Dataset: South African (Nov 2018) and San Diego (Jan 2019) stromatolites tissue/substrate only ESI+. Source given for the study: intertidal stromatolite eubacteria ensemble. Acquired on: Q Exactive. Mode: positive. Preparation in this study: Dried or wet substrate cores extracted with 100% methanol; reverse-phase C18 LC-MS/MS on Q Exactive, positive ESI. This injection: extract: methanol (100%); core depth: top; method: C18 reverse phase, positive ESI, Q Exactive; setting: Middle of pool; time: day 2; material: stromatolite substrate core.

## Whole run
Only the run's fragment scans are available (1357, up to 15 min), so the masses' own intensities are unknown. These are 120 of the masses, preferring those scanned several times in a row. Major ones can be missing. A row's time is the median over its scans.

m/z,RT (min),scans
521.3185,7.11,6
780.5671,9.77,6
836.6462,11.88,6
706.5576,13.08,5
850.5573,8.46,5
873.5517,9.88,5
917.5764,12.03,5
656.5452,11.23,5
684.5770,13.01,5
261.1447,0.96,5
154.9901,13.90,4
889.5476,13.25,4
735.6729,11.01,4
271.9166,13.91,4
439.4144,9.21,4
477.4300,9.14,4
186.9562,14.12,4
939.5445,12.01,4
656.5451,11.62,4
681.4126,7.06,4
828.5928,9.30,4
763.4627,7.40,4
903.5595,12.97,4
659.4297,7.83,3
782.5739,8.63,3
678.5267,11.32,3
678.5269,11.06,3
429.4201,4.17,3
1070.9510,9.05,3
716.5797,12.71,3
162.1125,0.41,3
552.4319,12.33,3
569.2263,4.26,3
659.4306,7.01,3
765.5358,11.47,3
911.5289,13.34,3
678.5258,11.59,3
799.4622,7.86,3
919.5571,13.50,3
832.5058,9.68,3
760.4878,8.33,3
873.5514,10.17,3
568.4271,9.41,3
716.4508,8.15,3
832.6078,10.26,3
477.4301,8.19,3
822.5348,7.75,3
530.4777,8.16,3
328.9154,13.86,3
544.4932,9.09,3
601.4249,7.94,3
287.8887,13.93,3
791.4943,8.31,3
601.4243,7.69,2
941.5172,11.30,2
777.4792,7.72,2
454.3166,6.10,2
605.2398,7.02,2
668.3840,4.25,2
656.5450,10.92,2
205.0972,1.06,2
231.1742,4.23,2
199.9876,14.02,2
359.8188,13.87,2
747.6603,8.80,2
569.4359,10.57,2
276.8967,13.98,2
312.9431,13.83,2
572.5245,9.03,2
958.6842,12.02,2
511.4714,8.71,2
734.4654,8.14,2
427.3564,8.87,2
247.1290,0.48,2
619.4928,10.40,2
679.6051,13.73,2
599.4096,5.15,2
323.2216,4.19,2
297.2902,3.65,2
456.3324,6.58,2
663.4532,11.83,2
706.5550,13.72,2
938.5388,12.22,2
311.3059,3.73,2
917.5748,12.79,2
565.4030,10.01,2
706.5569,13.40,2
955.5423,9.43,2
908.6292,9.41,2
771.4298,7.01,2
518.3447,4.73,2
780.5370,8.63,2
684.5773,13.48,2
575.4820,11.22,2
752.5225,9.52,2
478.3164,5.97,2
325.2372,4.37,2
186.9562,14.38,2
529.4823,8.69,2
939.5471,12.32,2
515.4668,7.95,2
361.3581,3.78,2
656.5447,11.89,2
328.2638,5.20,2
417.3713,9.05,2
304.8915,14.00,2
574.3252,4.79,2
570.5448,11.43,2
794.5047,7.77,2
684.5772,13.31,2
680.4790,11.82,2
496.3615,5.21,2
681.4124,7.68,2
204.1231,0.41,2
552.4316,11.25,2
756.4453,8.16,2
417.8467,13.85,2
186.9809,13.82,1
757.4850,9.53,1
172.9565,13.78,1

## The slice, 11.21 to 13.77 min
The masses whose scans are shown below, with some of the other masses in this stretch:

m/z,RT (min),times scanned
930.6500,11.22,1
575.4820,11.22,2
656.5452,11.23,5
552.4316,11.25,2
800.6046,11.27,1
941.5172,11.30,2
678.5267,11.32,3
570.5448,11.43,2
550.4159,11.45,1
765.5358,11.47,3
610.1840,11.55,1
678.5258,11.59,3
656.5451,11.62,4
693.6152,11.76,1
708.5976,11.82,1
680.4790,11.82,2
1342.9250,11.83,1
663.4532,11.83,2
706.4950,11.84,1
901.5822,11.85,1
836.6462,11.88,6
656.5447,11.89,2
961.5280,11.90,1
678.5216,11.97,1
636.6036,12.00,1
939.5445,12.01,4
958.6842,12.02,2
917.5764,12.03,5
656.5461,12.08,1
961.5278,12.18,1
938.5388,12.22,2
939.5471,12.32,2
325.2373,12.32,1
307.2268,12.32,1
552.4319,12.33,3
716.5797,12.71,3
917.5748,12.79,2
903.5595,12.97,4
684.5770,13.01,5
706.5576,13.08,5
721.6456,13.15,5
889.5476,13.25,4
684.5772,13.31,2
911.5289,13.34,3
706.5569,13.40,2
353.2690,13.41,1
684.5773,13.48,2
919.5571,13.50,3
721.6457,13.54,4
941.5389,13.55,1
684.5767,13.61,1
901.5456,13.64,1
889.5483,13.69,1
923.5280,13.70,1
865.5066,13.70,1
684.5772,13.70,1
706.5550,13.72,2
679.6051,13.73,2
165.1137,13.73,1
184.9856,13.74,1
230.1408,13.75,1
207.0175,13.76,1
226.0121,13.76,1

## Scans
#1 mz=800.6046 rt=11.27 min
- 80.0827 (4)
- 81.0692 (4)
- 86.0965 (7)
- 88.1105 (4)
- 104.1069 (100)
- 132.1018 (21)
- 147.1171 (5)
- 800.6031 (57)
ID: Tentative composition C48H82NO8+.
Fragment ions: 86.0965 C5H12N+; 104.1069 C5H14NO+; 132.1018 C6H14NO2+; 147.1171 C11H15+; 800.6031 C48H82NO8+ (precursor)

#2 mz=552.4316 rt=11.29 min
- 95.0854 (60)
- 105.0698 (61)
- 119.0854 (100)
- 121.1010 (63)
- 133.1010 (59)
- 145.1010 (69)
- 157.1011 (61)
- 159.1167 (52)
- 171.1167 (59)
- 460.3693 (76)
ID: Fragments with one fitting formula: 171.1167 C13H15+, 159.1167 C12H15+, 157.1011 C12H13+, 145.1010 C11H13+, 133.1010 C10H13+, 121.1010 C9H13+, 119.0854 C9H11+, 105.0698 C8H9+, 95.0854 C7H11+. Tentative formulas, best first: C38H54N3+, score 0.11.

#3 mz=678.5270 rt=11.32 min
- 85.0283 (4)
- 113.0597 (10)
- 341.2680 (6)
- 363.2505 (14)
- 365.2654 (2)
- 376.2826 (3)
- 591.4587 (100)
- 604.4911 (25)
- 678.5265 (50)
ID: Tentative composition C38H73NNaO7+.
Fragment ions: 113.0597 C6H9O2+; 341.2680 C20H37O4+; 363.2505 C20H36NaO4+; 591.4587 C34H64NaO6+ loss of C4H9NO; 678.5265 C38H73NNaO7+ (precursor)

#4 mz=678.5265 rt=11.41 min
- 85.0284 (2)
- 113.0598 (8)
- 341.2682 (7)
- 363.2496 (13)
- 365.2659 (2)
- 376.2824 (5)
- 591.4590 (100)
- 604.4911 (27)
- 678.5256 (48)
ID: Tentative composition C38H73NNaO7+.
Fragment ions: 113.0598 C6H9O2+; 341.2682 C20H37O4+; 363.2496 C20H36NaO4+; 376.2824 C21H39NNaO3+; 678.5256 C38H73NNaO7+ (precursor)

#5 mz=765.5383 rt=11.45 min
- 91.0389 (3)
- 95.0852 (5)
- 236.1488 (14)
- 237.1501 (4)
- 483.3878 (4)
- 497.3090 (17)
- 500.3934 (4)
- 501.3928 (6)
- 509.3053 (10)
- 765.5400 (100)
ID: Fragments with one fitting formula: 95.0852 C7H11+, 91.0389 C3H7O3+.

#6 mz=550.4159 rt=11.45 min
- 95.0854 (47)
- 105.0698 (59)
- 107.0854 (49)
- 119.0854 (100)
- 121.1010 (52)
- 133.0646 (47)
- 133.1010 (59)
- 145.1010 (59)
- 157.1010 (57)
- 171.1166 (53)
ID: Fragments with one fitting formula: 171.1166 C13H15+, 157.1010 C12H13+, 145.1010 C11H13+, 133.1010 C10H13+, 121.1010 C9H13+, 119.0854 C9H11+, 107.0854 C8H11+, 105.0698 C8H9+, 95.0854 C7H11+.

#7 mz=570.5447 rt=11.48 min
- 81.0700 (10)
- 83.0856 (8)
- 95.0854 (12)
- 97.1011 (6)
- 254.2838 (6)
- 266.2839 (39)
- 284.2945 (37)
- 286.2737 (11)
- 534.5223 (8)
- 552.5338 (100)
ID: Lipid Cer 35:0;O3 (C35H71NO4, [M+H]+); chains and positions are not fixed. Estimated probability 0.95.
Fragment ions: 81.0700 C6H9+; 83.0856 C6H11+; 95.0854 C7H11+; 97.1011 C7H13+; 254.2838 C17H36N+; 266.2839 C18H36N+; 284.2945 C18H38NO+; 286.2737 C17H36NO2+; 534.5223 C35H68NO2+ loss of 2 H2O; 552.5338 C35H70NO3+ loss of H2O

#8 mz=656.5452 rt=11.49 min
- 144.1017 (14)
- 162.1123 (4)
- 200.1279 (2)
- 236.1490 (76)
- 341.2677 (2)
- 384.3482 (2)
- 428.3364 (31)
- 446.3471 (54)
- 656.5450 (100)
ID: [M+H]+ of DGTS 28:0, C38H73NO7 (rule-based lipid annotation).
Fragment ions: 144.1017 C7H14NO2+; 162.1123 C7H16NO3+; 236.1490 C10H22NO5+; 428.3364 C24H46NO5+; 446.3471 C24H48NO6+; 656.5450 C38H74NO7+ (precursor)

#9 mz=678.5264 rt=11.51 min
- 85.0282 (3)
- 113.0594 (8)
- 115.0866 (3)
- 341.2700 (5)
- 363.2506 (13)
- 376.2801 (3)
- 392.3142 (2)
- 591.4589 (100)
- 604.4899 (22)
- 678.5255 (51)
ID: Appears at about the same time as scan 8, and together they fit one molecule, C38H73NO7, as [M+H]+ there and [M+Na]+ here. The ion is then C38H73NNaO7+.
Fragment ions: 113.0594 C6H9O2+; 341.2700 C20H37O4+; 363.2506 C20H36NaO4+; 604.4899 C35H67NNaO5+ loss of C3H6O2; 678.5255 C38H73NNaO7+ (precursor)

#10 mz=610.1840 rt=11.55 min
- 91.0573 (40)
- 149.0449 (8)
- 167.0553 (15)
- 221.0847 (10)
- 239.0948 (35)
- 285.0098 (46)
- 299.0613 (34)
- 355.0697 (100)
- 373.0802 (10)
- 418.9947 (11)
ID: Reads as siloxane background ion. Estimated probability 0.95.

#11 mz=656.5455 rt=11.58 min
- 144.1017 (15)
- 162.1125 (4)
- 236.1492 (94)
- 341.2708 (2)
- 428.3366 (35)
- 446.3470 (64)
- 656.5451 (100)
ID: DGTS 28:0, C38H73NO7, [M+H]+; DGTS or DGTA betaine lipid by its class-specific fragments. Only the total of carbons and double bonds is known.
Fragment ions: 144.1017 C7H14NO2+; 162.1125 C7H16NO3+; 236.1492 C10H22NO5+; 428.3366 C24H46NO5+; 446.3470 C24H48NO6+; 656.5451 C38H74NO7+ (precursor)

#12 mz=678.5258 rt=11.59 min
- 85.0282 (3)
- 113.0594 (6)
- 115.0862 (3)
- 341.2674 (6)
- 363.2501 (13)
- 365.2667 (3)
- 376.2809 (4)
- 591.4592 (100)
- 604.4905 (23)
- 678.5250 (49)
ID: Elutes with scan 8, and the two masses fit one molecule, C38H73NO7, as [M+H]+ there and [M+Na]+ here. The ion is then C38H73NNaO7+.
Fragment ions: 113.0594 C6H9O2+; 363.2501 C20H36NaO4+; 678.5250 C38H73NNaO7+ (precursor)

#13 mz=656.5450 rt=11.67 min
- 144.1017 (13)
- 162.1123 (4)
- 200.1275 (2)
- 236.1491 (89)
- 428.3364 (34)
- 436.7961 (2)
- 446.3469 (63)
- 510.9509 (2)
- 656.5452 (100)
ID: [M+H]+ of DGTS 28:0, C38H73NO7 (rule-based lipid annotation).
Fragment ions: 144.1017 C7H14NO2+; 162.1123 C7H16NO3+; 236.1491 C10H22NO5+; 428.3364 C24H46NO5+; 446.3469 C24H48NO6+; 656.5452 C38H74NO7+ (precursor)

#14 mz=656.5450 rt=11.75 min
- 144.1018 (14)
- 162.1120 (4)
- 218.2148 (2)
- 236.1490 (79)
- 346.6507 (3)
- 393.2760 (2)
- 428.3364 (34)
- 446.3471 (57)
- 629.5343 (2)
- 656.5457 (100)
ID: Fragments are those of a DGTS or DGTA betaine lipid. Mass fits DGTS 28:0, C38H73NO7, as [M+H]+.
Fragment ions: 144.1018 C7H14NO2+; 162.1120 C7H16NO3+; 236.1490 C10H22NO5+; 428.3364 C24H46NO5+; 446.3471 C24H48NO6+; 656.5457 C38H74NO7+ (precursor)

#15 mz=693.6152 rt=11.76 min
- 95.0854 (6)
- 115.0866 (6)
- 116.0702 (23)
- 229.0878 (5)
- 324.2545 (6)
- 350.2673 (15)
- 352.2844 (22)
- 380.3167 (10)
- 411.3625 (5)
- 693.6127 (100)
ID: Fragments with one fitting formula: 116.0702 C5H10NO2+, 115.0866 C5H11N2O+, 95.0854 C7H11+. Tentative formulas, best first: C42H81N2O5+, score 0.37.

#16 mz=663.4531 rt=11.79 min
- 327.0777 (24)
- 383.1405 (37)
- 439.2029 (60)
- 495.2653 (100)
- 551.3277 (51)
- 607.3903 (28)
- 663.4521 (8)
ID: Neutral formula C42H63O4P ([M+H]+); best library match Tris(2,4-di-tert-butylphenyl)phosphate, SMILES CC(C)(C)c1ccc(OP(=O)(Oc2ccc(C(C)(C)C)cc2C(C)(C)C)Oc2ccc(C(C)(C)C)cc2C(C)(C)C)c(C(C)(C)C)c1.
Fragment ions: 383.1405 C22H24O4P+; 439.2029 C26H32O4P+; 495.2653 C30H40O4P+; 551.3277 C34H48O4P+; 607.3903 C38H56O4P+ loss of C4H8; 663.4521 C42H64O4P+ (precursor)

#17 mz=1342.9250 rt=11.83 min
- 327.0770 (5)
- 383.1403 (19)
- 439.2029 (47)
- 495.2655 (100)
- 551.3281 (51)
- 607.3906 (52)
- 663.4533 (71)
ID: Comes out with scan 16, and together they fit one molecule, C42H63O4P, as [M+H]+ there and [2M+NH4]+ here. So this ion is probably C84H130NO8P2+.

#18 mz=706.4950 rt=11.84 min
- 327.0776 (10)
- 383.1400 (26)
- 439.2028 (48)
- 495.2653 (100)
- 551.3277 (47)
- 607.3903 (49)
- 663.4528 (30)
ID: Tentative formulas, best first: C46H64N3O3+, score 0.11.

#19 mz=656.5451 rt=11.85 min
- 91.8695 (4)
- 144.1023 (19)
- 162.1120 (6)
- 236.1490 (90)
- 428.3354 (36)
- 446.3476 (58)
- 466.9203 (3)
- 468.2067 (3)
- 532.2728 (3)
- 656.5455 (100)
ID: Fragments are those of a DGTS or DGTA betaine lipid. Mass fits DGTS 28:0, C38H73NO7, as [M+H]+.
Fragment ions: 144.1023 C7H14NO2+; 162.1120 C7H16NO3+; 236.1490 C10H22NO5+; 428.3354 C24H46NO5+; 446.3476 C24H48NO6+; 656.5455 C38H74NO7+ (precursor)

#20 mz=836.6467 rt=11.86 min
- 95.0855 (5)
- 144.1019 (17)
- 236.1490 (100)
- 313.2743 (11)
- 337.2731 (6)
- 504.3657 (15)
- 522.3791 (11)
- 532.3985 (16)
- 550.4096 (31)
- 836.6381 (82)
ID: Fragments with one fitting formula: 144.1019 C7H14NO2+, 95.0855 C7H11+.

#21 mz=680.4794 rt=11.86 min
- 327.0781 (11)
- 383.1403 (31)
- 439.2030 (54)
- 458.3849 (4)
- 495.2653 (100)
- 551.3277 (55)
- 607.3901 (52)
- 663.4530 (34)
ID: Appears at about the same time as scan 16, and the two masses fit one molecule, C42H63O4P, as [M+H]+ there and [M+NH4]+ here. [M+NH4]+ of C42H63O4P, probably Tris(2,4-di-tert-butylphenyl)phosphate, CC(C)(C)c1ccc(OP(=O)(Oc2ccc(C(C)(C)C)cc2C(C)(C)C)Oc2ccc(C(C)(C)C)cc2C(C)(C)C)c(C(C)(C)C)c1. Estimated probability 0.84.
Candidates for C42H63O4P [M+NH4]+, with the chance of each: Tris(2,4-di-tert-butylphenyl)phosphate, CC(C)(C)c1ccc(OP(=O)(Oc2ccc(C(C)(C)C)cc2C(C)(C)C)Oc2ccc(C(C)(C)C)cc2C(C)(C)C)c(C(C)(C)C)c1: 0.84; none of these: 0.16
Fragment ions: 327.0781 C18H16O4P+; 383.1403 C22H24O4P+; 439.2030 C26H32O4P+; 495.2653 C30H40O4P+; 551.3277 C34H48O4P+; 607.3901 C38H56O4P+ loss of C4H11N; 663.4530 C42H64O4P+ loss of NH3

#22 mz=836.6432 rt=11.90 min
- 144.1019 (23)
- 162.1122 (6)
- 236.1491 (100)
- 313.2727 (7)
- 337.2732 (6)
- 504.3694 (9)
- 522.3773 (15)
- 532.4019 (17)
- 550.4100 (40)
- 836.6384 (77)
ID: Lipid: DGTS 42:8 (C52H85NO7, [M+H]+).
Fragment ions: 144.1019 C7H14NO2+; 162.1122 C7H16NO3+; 236.1491 C10H22NO5+; 313.2727 C19H37O3+; 337.2732 C21H37O3+; 504.3694 C30H50NO5+; 522.3773 C30H52NO6+; 532.4019 C32H54NO5+; 550.4100 C32H56NO6+; 836.6384 C52H86NO7+ (precursor)

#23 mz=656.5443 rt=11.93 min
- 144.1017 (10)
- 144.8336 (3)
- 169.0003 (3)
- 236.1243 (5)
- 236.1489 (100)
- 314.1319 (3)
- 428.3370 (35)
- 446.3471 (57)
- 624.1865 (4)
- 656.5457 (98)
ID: DGTS or DGTA betaine lipid; DGTS 28:0; C38H73NO7; [M+H]+.
Fragment ions: 144.1017 C7H14NO2+; 236.1489 C10H22NO5+; 428.3370 C24H46NO5+; 446.3471 C24H48NO6+; 656.5457 C38H74NO7+ (precursor)

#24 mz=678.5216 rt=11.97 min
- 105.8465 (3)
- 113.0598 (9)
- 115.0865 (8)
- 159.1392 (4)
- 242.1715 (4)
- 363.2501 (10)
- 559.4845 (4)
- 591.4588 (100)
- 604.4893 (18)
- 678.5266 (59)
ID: Fragments with one fitting formula: 115.0865 C5H11N2O+, 113.0598 C6H9O2+.

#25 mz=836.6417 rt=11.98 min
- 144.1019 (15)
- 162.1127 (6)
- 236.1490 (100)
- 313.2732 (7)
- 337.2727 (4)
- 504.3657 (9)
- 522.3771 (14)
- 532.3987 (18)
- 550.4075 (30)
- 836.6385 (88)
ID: Level 3: DGTS 42:8 | C52H85NO7 | [M+H]+.
Fragment ions: 144.1019 C7H14NO2+; 162.1127 C7H16NO3+; 236.1490 C10H22NO5+; 313.2732 C19H37O3+; 504.3657 C30H50NO5+; 522.3771 C30H52NO6+; 532.3987 C32H54NO5+; 550.4075 C32H56NO6+; 836.6385 C52H86NO7+ (precursor)

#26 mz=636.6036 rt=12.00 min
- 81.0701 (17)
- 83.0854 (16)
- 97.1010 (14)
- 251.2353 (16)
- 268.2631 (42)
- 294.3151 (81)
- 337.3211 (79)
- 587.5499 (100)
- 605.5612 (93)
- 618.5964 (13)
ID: Losses from the precursor: CH5N to 605.5612. Tentative formulas, best first: C39H78N3O3+, score 0.87. The first would be C39H77N3O3 as [M+H]+. Under C39H78N3O3+: assigned ions: 605.5612 C38H73N2O3+, 587.5499 C38H71N2O2+, 337.3211 C21H41N2O+, 294.3151 C20H40N+, 268.2631 C17H34NO+, 97.1010 C7H13+, 83.0854 C6H11+, 81.0701 C6H9+.

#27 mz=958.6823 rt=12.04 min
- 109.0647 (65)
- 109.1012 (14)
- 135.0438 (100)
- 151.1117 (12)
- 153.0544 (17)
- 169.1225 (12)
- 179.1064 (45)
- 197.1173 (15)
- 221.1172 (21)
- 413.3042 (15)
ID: Fragments with one fitting formula: 169.1225 C10H17O2+, 153.0544 C8H9O3+, 151.1117 C10H15O+, 109.1012 C8H13+, 109.0647 C7H9O+.

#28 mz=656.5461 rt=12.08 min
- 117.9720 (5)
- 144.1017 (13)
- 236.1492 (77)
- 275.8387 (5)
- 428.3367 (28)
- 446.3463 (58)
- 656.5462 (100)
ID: [M+H]+ of DGTS 28:0, C38H73NO7 (rule-based lipid annotation).
Fragment ions: 144.1017 C7H14NO2+; 236.1492 C10H22NO5+; 428.3367 C24H46NO5+; 446.3463 C24H48NO6+; 656.5462 C38H74NO7+ (precursor)

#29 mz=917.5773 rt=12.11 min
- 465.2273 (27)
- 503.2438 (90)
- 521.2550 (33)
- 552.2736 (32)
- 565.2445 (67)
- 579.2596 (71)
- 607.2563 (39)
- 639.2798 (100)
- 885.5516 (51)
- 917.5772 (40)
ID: Tentative composition C56H77N4O7+. Estimated probability 0.54.
Candidates for C56H76N4O7 [M+H]+, with the chance of each: C=Cc1c(C)c2cc3nc(c4c5nc(cc6[nH]c(cc1[nH]2)c(C)c6CC)C(C)=C5C(=O)OC4(OC)C(=O)OC)C(CCC(=O)OCC=C(C)CCCC(C)CCCC(C)CCCC(C)C)C3C: 0.27; C=Cc1c2[nH]c(c1C)C=C1N=C(C(=C(O)C(=O)OC)C3=NC(=CC4=NC(=C2)C(C)=C4CC)C(C)=C3C(=O)OC)C(CCC(=O)OCC=C(C)CCCC(C)CCCC(C)CCCC(C)C)C1C: 0.04; none of these: 0.69
Fragment ions: 552.2736 C35H38NO5+; 565.2445 C33H33N4O5+; 579.2596 C34H35N4O5+; 607.2563 C35H35N4O6+; 639.2798 C36H39N4O7+; 885.5516 C55H73N4O6+ loss of CH4O; 917.5772 C56H77N4O7+ (precursor)

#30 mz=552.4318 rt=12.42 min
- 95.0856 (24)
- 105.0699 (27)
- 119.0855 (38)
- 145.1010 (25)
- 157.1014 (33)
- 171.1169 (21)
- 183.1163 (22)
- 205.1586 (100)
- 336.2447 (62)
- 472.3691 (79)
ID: Fragments with one fitting formula: 171.1169 C13H15+, 157.1014 C12H13+, 145.1010 C11H13+, 119.0855 C9H11+, 105.0699 C8H9+, 95.0856 C7H11+.

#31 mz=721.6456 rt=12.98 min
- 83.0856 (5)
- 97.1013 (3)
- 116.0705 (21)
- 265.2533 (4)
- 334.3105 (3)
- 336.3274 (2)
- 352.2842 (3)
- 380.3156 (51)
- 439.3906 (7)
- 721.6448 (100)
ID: Tentative formulas, best first: C44H85N2O5+, score 0.63. Under C44H85N2O5+: fragment formulas: 439.3906 C26H51N2O3+, 380.3156 C23H42NO3+, 352.2842 C21H38NO3+, 336.3274 C22H42NO+, 334.3105 C22H40NO+, 265.2533 C18H33O+, 116.0705 C5H10NO2+, 97.1013 C7H13+, 83.0856 C6H11+.

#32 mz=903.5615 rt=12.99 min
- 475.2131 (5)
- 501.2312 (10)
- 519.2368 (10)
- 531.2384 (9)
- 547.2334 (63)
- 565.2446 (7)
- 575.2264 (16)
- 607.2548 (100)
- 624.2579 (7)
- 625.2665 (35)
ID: Likely formula C55H74N4O7 ([M+H]+, ion C55H75N4O7+). Estimated probability 0.80.
Candidates for C55H74N4O7 [M+H]+, with the chance of each: C=Cc1c(C)c2cc3nc(c4c5nc(cc6[nH]c(cc1[nH]2)c(C)c6CC)C(C)=C5C(=O)OC4(O)C(=O)OC)C(CCC(=O)OCC=C(C)CCCC(C)CCCC(C)CCCC(C)C)C3C: 0.29; C=Cc1c(C)c2cc3nc(c4c5[nH]c(cc6nc(cc1[nH]2)C(CO)=C6CC)c(C)c5C(=O)C4(O)C(=O)OC)C(CCC(=O)OCC=C(C)CCCC(C)CCCC(C)CCCC(C)C)C3C (in silico): 0.09; none of these: 0.62
Fragment ions: 547.2334 C33H31N4O4+; 565.2446 C33H33N4O5+; 575.2264 C34H31N4O5+; 607.2548 C35H35N4O6+; 625.2665 C35H37N4O7+

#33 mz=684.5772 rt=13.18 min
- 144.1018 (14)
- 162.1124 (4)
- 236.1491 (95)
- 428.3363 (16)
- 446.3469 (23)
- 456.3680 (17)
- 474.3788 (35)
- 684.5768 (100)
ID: Level 3: DGTS 30:0 | C40H77NO7 | [M+H]+.
Fragment ions: 144.1018 C7H14NO2+; 162.1124 C7H16NO3+; 236.1491 C10H22NO5+; 428.3363 C24H46NO5+; 446.3469 C24H48NO6+; 456.3680 C26H50NO5+; 474.3788 C26H52NO6+; 684.5768 C40H78NO7+ (precursor)

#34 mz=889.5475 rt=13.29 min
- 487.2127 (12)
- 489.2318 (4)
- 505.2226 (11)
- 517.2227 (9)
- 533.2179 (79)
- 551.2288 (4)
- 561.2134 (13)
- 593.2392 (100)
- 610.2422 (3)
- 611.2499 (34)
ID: Likely formula C54H72N4O7 ([M+H]+, ion C54H73N4O7+). Estimated probability 0.84.
Fragment ions: 533.2179 C32H29N4O4+; 561.2134 C33H29N4O5+; 593.2392 C34H33N4O6+; 611.2499 C34H35N4O7+

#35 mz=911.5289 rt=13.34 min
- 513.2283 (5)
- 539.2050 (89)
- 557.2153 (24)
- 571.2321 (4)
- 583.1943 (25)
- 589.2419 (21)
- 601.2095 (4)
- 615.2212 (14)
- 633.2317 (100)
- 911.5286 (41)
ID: Likely formula C54H72N4O7 ([M+Na]+, ion C54H72N4NaO7+). Estimated probability 0.76.
Fragment ions: 583.1943 C33H28N4NaO5+; 615.2212 C34H32N4NaO6+; 911.5286 C54H72N4NaO7+ (precursor)

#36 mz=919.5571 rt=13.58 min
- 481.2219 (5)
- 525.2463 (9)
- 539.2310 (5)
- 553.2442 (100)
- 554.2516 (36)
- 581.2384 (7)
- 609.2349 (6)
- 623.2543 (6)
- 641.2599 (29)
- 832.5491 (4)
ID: Tentative composition C55H75N4O8+. This ion alone may not settle the call. Estimated probability 0.65.
Fragment ions: 553.2442 C32H33N4O5+; 581.2384 C33H33N4O6+; 609.2349 C34H33N4O7+; 641.2599 C35H37N4O8+

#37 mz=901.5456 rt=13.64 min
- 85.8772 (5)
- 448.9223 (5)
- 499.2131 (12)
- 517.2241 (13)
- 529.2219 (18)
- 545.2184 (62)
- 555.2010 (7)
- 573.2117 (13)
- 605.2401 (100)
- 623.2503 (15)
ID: Likely formula C55H72N4O7 ([M+H]+, ion C55H73N4O7+). Estimated probability 0.86.
Fragment ions: 545.2184 C33H29N4O4+; 573.2117 C34H29N4O5+; 605.2401 C35H33N4O6+; 623.2503 C35H35N4O7+

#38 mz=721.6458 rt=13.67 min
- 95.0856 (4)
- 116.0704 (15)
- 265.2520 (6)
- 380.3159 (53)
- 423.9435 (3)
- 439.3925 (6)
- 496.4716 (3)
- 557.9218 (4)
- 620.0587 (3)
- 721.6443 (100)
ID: Tentative formulas, best first: C44H85N2O5+, score 0.73. Under C44H85N2O5+: fragment formulas: 496.4716 C31H62NO3+, 380.3159 C23H42NO3+, 265.2520 C18H33O+, 116.0704 C5H10NO2+, 95.0856 C7H11+.

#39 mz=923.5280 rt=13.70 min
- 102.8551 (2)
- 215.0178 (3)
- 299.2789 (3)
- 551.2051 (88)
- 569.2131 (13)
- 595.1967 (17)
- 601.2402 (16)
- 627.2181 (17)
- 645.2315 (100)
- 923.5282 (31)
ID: Appears at about the same time as scan 37, and together they fit one molecule, C55H72N4O7, as [M+H]+ there and [M+Na]+ here. That would make the ion C55H72N4NaO7+.
Fragment ions: 595.1967 C34H28N4NaO5+; 601.2402 C34H34N4NaO5+; 627.2181 C35H32N4NaO6+; 923.5282 C55H72N4NaO7+ (precursor)

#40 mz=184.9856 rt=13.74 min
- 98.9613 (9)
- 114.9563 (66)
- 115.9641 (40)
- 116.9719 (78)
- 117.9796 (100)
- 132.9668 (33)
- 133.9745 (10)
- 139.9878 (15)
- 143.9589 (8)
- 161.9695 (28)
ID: Reads as inorganic or metal-containing ion. Estimated probability 0.80.

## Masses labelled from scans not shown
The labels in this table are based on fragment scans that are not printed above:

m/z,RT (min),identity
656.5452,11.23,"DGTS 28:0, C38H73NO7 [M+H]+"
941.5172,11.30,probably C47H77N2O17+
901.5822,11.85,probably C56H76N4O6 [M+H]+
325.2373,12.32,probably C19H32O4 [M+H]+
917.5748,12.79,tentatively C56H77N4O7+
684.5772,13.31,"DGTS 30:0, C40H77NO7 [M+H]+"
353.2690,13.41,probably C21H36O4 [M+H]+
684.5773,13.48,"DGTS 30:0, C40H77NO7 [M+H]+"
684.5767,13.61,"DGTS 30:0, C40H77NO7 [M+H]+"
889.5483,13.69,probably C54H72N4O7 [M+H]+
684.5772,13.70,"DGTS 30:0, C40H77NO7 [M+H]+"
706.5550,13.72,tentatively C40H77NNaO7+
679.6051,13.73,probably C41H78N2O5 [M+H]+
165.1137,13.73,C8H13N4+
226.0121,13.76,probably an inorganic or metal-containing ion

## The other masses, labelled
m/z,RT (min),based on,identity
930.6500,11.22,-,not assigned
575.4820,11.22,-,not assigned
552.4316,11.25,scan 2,not assigned
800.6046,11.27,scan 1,tentatively C48H82NO8+
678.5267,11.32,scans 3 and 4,tentatively C38H73NNaO7+
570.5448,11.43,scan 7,"Cer 35:0;O3, C35H71NO4 [M+H]+"
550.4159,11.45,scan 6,not assigned
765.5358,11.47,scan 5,not assigned
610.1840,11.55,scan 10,probably a siloxane background ion
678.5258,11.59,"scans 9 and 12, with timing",probably [M+Na]+ of the molecule that gives 656.5451 (DGTS 28:0)
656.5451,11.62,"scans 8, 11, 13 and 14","DGTS 28:0, C38H73NO7 [M+H]+"
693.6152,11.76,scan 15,not assigned
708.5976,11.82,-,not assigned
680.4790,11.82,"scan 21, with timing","probably [M+NH4]+ of the molecule that gives 663.4532 (putatively Tris(2,4-di-tert-butylphenyl)phosphate), usually a lab contaminant"
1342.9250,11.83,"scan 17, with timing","probably [2M+NH4]+ of the molecule that gives 663.4532 (putatively Tris(2,4-di-tert-butylphenyl)phosphate), usually a lab contaminant"
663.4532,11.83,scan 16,"putatively Tris(2,4-di-tert-butylphenyl)phosphate, C42H63O4P [M+H]+, usually a lab contaminant"
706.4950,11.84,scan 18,not assigned
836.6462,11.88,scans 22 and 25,"DGTS 42:8, C52H85NO7 [M+H]+"
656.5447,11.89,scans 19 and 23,"DGTS 28:0, C38H73NO7 [M+H]+"
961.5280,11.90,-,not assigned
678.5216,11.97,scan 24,not assigned
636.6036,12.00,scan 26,not assigned
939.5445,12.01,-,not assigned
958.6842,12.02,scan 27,not assigned
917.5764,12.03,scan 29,tentatively C56H77N4O7+
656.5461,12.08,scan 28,"DGTS 28:0, C38H73NO7 [M+H]+"
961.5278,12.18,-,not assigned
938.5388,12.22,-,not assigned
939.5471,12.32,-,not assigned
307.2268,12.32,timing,probably [M+H-H2O]+ of the molecule that gives 325.2373 (C19H32O4)
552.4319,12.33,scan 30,not assigned
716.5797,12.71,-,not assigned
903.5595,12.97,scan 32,probably C55H74N4O7 [M+H]+
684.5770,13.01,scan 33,"DGTS 30:0, C40H77NO7 [M+H]+"
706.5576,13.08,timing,probably [M+Na]+ of the molecule that gives 684.5770 (DGTS 30:0)
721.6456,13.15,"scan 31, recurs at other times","not assigned (perhaps background, or a peak's tail)"
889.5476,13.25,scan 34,probably C54H72N4O7 [M+H]+
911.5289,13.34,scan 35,probably C54H72N4O7 [M+Na]+
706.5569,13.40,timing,probably [M+Na]+ of the molecule that gives 684.5773 (DGTS 30:0)
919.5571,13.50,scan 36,tentatively C55H75N4O8+
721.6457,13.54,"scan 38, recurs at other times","not assigned (perhaps background, or a peak's tail)"
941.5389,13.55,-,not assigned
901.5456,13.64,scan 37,probably C55H72N4O7 [M+H]+
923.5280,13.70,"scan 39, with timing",probably [M+Na]+ of the molecule that gives 901.5456 (C55H72N4O7)
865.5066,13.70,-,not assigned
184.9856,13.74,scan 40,probably an inorganic or metal-containing ion
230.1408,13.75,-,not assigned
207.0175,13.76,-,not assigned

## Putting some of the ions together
- At 11.62 min, 2 masses probably come from one molecule, DGTS 28:0 (C38H73NO7): 656.5451 [M+H]+ and 678.5258 [M+Na]+.
- At 11.83 min, 3 masses probably come from one molecule, putatively Tris(2,4-di-tert-butylphenyl)phosphate (C42H63O4P), usually a lab contaminant: 663.4532 [M+H]+, 680.4790 [M+NH4]+ and 1342.9250 [2M+NH4]+.
- At 12.32 min, 2 masses probably come from one molecule, C19H32O4: 325.2373 [M+H]+ and 307.2268 [M+H-H2O]+.
- At 13.01 min, 2 masses probably come from one molecule, DGTS 30:0 (C40H77NO7): 684.5770 [M+H]+ and 706.5576 [M+Na]+.
- At 13.48 min, 2 masses probably come from one molecule, DGTS 30:0 (C40H77NO7): 684.5773 [M+H]+ and 706.5569 [M+Na]+.
- At 13.64 min, 2 masses probably come from one molecule, C55H72N4O7: 901.5456 [M+H]+ and 923.5280 [M+Na]+.